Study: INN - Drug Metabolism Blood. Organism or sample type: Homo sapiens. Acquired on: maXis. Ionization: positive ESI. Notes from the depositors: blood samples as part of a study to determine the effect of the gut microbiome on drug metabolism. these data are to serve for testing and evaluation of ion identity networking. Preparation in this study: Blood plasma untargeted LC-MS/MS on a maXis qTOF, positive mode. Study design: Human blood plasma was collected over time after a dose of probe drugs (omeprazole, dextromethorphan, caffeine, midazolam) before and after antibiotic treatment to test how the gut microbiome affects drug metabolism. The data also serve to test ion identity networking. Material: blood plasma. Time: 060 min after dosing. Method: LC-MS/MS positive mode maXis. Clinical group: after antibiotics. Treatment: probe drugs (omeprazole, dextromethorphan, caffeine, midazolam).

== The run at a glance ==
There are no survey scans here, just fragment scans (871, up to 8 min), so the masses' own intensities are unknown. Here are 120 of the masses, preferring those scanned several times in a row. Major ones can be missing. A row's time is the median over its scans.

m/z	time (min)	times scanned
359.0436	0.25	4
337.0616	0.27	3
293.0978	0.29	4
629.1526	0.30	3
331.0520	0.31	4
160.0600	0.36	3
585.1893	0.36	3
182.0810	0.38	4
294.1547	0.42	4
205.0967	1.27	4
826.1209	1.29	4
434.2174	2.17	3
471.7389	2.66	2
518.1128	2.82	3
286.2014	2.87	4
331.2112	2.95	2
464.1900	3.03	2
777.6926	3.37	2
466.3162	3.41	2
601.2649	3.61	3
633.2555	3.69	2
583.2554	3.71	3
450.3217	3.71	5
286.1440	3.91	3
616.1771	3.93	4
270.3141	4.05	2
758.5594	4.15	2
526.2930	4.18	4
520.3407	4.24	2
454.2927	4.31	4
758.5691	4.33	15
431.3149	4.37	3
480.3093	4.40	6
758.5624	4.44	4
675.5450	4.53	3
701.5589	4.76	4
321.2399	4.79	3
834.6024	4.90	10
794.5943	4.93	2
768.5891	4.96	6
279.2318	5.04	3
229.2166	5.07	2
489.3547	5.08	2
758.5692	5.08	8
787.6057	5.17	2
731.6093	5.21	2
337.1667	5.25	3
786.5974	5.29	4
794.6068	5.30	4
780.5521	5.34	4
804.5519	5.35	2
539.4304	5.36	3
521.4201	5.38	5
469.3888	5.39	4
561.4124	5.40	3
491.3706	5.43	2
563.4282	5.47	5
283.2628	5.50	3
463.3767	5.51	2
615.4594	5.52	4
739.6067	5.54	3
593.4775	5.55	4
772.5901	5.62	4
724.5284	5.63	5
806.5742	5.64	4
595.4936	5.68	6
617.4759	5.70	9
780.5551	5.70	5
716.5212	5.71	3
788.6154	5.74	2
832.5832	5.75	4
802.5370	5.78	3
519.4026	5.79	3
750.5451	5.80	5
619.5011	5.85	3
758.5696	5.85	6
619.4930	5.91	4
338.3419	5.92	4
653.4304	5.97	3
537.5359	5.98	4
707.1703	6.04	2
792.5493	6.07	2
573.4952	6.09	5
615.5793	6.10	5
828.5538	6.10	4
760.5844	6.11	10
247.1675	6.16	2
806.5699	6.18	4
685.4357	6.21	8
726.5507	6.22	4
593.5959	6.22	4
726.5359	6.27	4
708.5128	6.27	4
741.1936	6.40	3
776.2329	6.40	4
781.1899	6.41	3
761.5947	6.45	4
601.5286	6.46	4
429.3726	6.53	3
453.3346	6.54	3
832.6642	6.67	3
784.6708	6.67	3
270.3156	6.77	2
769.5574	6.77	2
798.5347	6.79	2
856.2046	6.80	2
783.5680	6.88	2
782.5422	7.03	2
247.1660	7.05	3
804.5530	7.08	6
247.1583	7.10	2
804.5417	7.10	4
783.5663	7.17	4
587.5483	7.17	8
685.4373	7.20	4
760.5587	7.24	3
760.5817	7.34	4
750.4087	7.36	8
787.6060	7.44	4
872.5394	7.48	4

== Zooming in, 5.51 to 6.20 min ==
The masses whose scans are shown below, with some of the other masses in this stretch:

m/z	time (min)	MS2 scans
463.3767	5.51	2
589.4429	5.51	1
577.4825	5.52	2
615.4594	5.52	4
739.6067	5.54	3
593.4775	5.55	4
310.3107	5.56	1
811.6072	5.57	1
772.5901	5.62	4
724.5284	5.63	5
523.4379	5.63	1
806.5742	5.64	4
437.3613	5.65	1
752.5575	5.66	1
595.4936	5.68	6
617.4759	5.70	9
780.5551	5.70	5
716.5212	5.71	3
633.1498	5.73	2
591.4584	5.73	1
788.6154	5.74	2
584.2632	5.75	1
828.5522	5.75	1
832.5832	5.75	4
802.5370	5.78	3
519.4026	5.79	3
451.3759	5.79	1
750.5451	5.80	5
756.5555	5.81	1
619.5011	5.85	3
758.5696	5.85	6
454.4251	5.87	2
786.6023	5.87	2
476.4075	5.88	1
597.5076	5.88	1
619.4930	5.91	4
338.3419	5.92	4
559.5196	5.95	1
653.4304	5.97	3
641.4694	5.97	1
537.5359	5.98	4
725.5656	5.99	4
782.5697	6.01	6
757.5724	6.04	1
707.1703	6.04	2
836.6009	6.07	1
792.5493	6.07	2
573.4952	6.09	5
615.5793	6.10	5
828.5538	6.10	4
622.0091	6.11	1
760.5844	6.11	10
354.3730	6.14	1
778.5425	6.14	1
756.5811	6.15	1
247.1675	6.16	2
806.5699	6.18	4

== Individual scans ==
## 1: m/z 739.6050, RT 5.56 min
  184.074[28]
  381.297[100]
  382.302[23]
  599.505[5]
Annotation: Composition C42H84NaO8+; not identified further.

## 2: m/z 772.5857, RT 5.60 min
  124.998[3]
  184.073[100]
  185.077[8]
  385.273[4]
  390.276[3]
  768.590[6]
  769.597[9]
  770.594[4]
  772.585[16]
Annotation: Composition C43H83NO8P+; not identified further. Class: Glycerophospholipids.

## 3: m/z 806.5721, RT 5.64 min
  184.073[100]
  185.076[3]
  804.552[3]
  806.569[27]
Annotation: C46H81NO8P+; most likely C46H80NO8P as [M+H]+. No structure assigned. Class: Glycerophospholipids.

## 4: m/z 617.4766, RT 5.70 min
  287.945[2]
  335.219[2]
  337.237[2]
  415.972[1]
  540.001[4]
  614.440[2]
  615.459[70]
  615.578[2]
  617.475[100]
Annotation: Composition C36H66NaO6+; not identified further. This ion alone may not settle the call.

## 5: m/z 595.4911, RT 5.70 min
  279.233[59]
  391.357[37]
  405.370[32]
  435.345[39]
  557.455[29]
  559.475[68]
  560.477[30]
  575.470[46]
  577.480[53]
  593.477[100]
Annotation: Ion formula probably C36H67O6+.
Annotated peaks:
  577.480 = C36H65O5+
  559.475 = C36H63O4+
  435.345 = C27H47O4+
  405.370 = C27H49O2+
  391.357 = C26H47O2+
  279.233 = C18H31O2+

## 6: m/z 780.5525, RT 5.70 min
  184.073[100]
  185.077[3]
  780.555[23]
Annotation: C44H79NO8P+; most likely C44H78NO8P as [M+H]+. No structure assigned. Class: Glycerophospholipids. A better scan would help confirm this.

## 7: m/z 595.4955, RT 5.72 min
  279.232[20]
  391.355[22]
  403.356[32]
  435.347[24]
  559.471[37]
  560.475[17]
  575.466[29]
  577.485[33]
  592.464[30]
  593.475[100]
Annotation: Ion formula probably C36H67O6+.
Annotated peaks:
  577.485 = C36H65O5+
  559.471 = C36H63O4+
  435.347 = C27H47O4+
  403.356 = C27H47O2+
  391.355 = C26H47O2+
  279.232 = C18H31O2+

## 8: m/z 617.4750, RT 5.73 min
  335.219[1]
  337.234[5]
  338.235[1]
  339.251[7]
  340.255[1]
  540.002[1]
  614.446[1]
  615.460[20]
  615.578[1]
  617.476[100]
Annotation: C36H66NaO6+; most likely C36H66O6 as [M+Na]+. No structure assigned.

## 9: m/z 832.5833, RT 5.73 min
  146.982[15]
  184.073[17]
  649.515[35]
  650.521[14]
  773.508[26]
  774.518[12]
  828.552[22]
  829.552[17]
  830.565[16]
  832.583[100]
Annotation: Ion formula probably C46H84NNaO8P+.
Annotated peaks:
  832.583 = C46H84NNaO8P+ precursor
  773.508 = C43H75NaO8P+
  146.982 = C2H5NaO4P+

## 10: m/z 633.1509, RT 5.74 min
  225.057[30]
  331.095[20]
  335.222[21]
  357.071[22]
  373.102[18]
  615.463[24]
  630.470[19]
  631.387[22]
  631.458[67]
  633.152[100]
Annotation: Ion formula probably C27H30NaO16+. This ion alone may not settle the call.

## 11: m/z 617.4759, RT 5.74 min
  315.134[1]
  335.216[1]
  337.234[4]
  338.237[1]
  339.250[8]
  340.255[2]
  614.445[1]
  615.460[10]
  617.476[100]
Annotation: C36H66NaO6+; most likely C36H66O6 as [M+Na]+. No structure assigned.

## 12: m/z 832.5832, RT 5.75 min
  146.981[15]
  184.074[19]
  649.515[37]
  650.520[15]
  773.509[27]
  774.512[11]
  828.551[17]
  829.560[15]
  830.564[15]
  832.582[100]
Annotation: Likely the lipid PC 38:4 (C46H84NO8P, [M+Na]+).
Annotated peaks:
  832.582 = C46H84NNaO8P+ precursor
  773.509 = C43H75NaO8P+
  146.981 = C2H5NaO4P+

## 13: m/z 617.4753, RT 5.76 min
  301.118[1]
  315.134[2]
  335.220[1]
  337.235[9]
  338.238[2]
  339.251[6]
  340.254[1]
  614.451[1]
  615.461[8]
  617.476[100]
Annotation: C36H66NaO6+; most likely C36H66O6 as [M+Na]+. No structure assigned.

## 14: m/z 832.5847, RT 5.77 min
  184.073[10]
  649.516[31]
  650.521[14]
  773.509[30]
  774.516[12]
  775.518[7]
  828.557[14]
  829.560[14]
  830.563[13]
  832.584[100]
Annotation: Ion formula probably C46H84NNaO8P+. Class: Glycerophospholipids.
Annotated peaks:
  832.584 = C46H84NNaO8P+ precursor
  775.518 = C43H77NaO8P+
  773.509 = C43H75NaO8P+

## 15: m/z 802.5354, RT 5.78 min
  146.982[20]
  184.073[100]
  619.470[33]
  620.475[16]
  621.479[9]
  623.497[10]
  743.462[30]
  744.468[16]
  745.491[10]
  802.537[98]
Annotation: Appears at about the same time as scan 6, and together they fit one molecule, C44H78NO8P, as [M+H]+ there and [M+Na]+ here. So this ion is probably C44H78NNaO8P+.
Annotated peaks:
  802.537 = C44H78NNaO8P+ precursor
  743.462 = C41H69NaO8P+
  146.982 = C2H5NaO4P+

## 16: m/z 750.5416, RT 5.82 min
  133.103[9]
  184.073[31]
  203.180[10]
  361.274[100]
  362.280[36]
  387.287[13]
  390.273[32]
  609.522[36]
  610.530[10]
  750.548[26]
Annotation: Composition C43H77NO7P+; not identified further. Class: Glycerophospholipids.
Annotated peaks:
  750.548 = C43H77NO7P+ precursor
  610.530 = C37H73NO3P+
  390.273 = C20H41NO4P+
  387.287 = C25H39O3+
  361.274 = C23H37O3+
  203.180 = C15H23+
  133.103 = C10H13+

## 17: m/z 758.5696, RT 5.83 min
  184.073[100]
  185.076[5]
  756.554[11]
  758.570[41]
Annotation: Likely the lipid PC 34:2 (C42H80NO8P, [M+H]+).

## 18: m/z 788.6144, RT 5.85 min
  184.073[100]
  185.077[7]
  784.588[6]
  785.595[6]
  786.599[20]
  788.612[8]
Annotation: Fragments are those of a phosphatidylcholine. Mass fits PC 36:1, C44H86NO8P, as [M+H]+.

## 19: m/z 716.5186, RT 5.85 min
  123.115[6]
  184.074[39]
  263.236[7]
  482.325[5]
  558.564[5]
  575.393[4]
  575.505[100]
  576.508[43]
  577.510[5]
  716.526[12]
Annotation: Composition C39H75NO8P+; not identified further. Class: Glycerophospholipids.
Annotated peaks:
  716.526 = C39H75NO8P+ precursor
  575.505 = C37H67O4+
  558.564 = C38H72NO+
  482.325 = C23H49NO7P+
  263.236 = C18H31O+

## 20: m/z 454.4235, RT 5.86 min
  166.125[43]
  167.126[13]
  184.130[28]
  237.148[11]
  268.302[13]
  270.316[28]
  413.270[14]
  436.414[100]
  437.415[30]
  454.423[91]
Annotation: Ion formula probably C28H56NO3+.

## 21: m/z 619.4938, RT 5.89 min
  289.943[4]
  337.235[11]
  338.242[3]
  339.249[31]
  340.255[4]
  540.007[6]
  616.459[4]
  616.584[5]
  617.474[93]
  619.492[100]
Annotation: Ion formula probably C36H68NaO6+. This ion alone may not settle the call.

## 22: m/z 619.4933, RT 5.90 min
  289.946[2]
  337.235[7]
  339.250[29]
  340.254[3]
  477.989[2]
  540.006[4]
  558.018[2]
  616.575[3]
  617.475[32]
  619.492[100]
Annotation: Ion formula probably C36H68NaO6+. This ion alone may not settle the call.

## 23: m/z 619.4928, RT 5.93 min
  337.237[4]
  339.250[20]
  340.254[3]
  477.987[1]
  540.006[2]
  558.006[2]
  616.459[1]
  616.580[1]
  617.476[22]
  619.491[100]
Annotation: Ion formula probably C36H68NaO6+. This ion alone may not settle the call.

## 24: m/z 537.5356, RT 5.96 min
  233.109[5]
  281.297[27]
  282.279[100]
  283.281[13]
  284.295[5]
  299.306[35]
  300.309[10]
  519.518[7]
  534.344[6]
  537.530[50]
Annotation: [M+H]+ of C34H68N2O2; a weak lead is N-[2-(hexadecanoylamino)ethyl]hexadecanamide, CCCCCCCCCCCCCCCC(=O)NCCNC(=O)CCCCCCCCCCCCCCC or something close to it. Class: Fatty Acyls.
Annotated peaks:
  537.530 = C34H69N2O2+ precursor
  299.306 = C18H39N2O+
  284.295 = C18H38NO+
  282.279 = C18H36NO+
  281.297 = C18H37N2+

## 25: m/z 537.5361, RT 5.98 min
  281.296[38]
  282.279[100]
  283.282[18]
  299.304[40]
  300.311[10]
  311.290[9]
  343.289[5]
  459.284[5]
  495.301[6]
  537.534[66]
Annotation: [M+H]+ of C34H68N2O2; a weak lead is N-[2-(hexadecanoylamino)ethyl]hexadecanamide, CCCCCCCCCCCCCCCC(=O)NCCNC(=O)CCCCCCCCCCCCCCC or something close to it. Class: Fatty Acyls. A better scan would help confirm this.
Annotated peaks:
  537.534 = C34H69N2O2+ precursor
  299.304 = C18H39N2O+
  282.279 = C18H36NO+
  281.296 = C18H37N2+

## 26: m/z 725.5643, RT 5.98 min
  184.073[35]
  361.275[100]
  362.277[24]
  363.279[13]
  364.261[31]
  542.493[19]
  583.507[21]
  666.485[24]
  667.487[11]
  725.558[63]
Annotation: Likely the lipid SM 36:4;O2 (C41H77N2O6P, [M+H]+). A better scan would help confirm this.
Annotated peaks:
  725.558 = C41H78N2O6P+ precursor
  666.485 = C38H69NO6P+
  542.493 = C36H64NO2+

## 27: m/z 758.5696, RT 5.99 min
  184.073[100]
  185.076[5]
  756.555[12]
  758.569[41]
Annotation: Tentatively the lipid PC 34:2 (C42H80NO8P, [M+H]+).

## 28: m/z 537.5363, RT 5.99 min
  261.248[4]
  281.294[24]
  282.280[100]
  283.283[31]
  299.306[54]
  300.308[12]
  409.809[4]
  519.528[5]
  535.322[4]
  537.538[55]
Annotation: [M+H]+ of C34H68N2O2; a weak lead is N-[2-(hexadecanoylamino)ethyl]hexadecanamide, CCCCCCCCCCCCCCCC(=O)NCCNC(=O)CCCCCCCCCCCCCCC or something close to it. Class: Fatty Acyls.
Annotated peaks:
  537.538 = C34H69N2O2+ precursor
  519.528 = C34H67N2O+
  299.306 = C18H39N2O+
  282.280 = C18H36NO+
  281.294 = C18H37N2+

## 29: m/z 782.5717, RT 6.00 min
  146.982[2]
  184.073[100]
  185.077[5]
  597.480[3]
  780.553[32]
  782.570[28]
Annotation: Ion formula probably C42H82NNaO8P+. Class: Glycerophospholipids. This ion alone may not settle the call.

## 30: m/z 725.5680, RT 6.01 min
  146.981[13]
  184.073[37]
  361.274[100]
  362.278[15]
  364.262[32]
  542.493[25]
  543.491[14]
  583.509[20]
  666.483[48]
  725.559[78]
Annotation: Likely the lipid SM 36:4;O2 (C41H77N2O6P, [M+H]+).
Annotated peaks:
  725.559 = C41H78N2O6P+ precursor
  666.483 = C38H69NO6P+
  542.493 = C36H64NO2+

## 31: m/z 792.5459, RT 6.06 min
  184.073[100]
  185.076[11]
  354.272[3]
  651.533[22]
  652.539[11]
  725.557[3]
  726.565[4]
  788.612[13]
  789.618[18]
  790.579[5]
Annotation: Composition C45H79NO8P+; not identified further. Class: Glycerophospholipids.

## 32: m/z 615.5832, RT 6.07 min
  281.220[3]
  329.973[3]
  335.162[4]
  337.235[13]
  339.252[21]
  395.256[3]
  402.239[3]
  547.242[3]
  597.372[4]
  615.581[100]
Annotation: Ion formula probably C38H76N2NaO2+. This ion alone may not settle the call.

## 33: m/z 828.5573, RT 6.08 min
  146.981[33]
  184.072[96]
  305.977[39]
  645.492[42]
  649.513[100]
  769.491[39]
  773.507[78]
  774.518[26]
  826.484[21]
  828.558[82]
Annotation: Ion formula probably C48H79NO8P+.
Annotated peaks:
  828.558 = C48H79NO8P+ precursor
  774.518 = C48H73NO5P+
  773.507 = C45H74O8P+

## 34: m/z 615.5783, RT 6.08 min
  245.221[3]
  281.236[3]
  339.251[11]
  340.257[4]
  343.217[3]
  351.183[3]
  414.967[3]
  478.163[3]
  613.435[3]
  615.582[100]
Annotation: Ion formula probably C38H76N2NaO2+. This ion alone may not settle the call.

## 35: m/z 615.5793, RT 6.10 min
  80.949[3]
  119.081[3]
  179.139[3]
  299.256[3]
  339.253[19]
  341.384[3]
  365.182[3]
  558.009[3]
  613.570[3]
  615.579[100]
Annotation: Ion formula probably C38H76N2NaO2+. This ion alone may not settle the call.

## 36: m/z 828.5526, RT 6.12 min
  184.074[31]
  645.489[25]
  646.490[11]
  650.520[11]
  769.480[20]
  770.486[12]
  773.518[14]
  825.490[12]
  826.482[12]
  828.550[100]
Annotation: Ion formula probably C46H80NNaO8P+. Class: Glycerophospholipids.
Annotated peaks:
  828.550 = C46H80NNaO8P+ precursor
  769.480 = C43H71NaO8P+

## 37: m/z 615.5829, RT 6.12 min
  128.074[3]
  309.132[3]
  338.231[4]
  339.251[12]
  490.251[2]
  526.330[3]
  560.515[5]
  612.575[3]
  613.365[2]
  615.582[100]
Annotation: Ion formula probably C38H76N2NaO2+. This ion alone may not settle the call.

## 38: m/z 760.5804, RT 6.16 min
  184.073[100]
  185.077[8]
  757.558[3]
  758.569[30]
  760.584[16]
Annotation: C42H83NO8P+; most likely C42H82NO8P as [M+H]+. No structure assigned. Class: Glycerophospholipids. A better scan would help confirm this.

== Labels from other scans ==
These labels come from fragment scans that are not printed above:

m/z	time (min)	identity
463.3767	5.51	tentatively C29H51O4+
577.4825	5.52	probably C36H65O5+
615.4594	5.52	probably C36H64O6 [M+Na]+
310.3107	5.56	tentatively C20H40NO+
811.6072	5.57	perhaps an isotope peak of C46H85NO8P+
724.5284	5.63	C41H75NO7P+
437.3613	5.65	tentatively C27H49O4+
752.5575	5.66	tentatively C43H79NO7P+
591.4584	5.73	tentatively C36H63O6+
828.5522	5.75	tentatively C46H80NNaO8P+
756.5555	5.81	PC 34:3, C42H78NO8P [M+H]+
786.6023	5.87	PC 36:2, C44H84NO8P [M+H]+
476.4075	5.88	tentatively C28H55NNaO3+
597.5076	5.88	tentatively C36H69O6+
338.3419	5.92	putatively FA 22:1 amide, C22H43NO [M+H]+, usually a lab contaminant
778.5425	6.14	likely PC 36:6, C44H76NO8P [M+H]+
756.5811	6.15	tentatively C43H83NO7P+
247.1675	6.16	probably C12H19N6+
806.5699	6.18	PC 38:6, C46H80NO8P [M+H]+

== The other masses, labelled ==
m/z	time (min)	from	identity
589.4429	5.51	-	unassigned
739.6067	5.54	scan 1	C42H84NaO8+
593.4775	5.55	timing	probably [M+H]+ of the molecule that gives 615.4594 (C36H64O6)
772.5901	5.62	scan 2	C43H83NO8P+
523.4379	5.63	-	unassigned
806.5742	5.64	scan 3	probably C46H80NO8P [M+H]+
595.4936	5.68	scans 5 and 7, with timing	probably [M+H]+ of the molecule that gives 617.4759 (C36H66O6)
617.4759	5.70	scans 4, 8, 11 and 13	probably C36H66O6 [M+Na]+
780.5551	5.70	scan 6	probably C44H78NO8P [M+H]+
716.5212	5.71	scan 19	C39H75NO8P+
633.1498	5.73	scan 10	tentatively C27H30NaO16+
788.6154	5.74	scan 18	PC 36:1, C44H86NO8P [M+H]+
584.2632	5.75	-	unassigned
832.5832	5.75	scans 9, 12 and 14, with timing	likely PC 38:4, C46H84NO8P [M+Na]+, though it may just be [M+2Na-H]+ of the molecule that gives 788.6154 (PC 36:1)
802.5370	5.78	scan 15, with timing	C44H78NNaO8P+, though it may just be [M+2Na-H]+ of the molecule that gives 758.5696 (likely PC 34:2)
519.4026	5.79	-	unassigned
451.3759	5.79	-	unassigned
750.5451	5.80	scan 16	C43H77NO7P+
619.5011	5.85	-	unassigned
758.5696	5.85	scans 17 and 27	likely PC 34:2, C42H80NO8P [M+H]+
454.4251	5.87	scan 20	tentatively C28H56NO3+
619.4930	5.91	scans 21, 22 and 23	tentatively C36H68NaO6+
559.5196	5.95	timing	probably [M+Na]+ of the molecule that gives 537.5359 (tentatively N-[2-(hexadecanoylamino)ethyl]hexadecanamide or an isomer), usually a lab contaminant
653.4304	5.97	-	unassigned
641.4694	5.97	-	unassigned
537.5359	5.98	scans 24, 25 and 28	tentatively N-[2-(hexadecanoylamino)ethyl]hexadecanamide or an isomer, C34H68N2O2 [M+H]+, usually a lab contaminant
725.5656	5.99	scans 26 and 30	likely SM 36:4;O2, C41H77N2O6P [M+H]+
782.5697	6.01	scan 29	tentatively C42H82NNaO8P+
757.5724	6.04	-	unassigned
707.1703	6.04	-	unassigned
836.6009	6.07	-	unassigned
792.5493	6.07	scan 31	C45H79NO8P+
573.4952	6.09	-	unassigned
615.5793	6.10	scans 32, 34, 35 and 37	tentatively C38H76N2NaO2+
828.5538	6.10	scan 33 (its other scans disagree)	tentatively C48H79NO8P+
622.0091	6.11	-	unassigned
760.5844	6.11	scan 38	probably C42H82NO8P [M+H]+
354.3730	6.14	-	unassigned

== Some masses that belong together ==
- At 5.52 min, 2 masses probably come from one molecule, C36H64O6: 615.4594 [M+Na]+ and 593.4775 [M+H]+.
- At 5.70 min, 2 masses probably come from one molecule, C36H66O6: 617.4759 [M+Na]+ and 595.4936 [M+H]+.
- At 5.98 min, 2 masses probably come from one molecule, tentatively N-[2-(hexadecanoylamino)ethyl]hexadecanamide or an isomer (C34H68N2O2), usually a lab contaminant: 537.5359 [M+H]+ and 559.5196 [M+Na]+.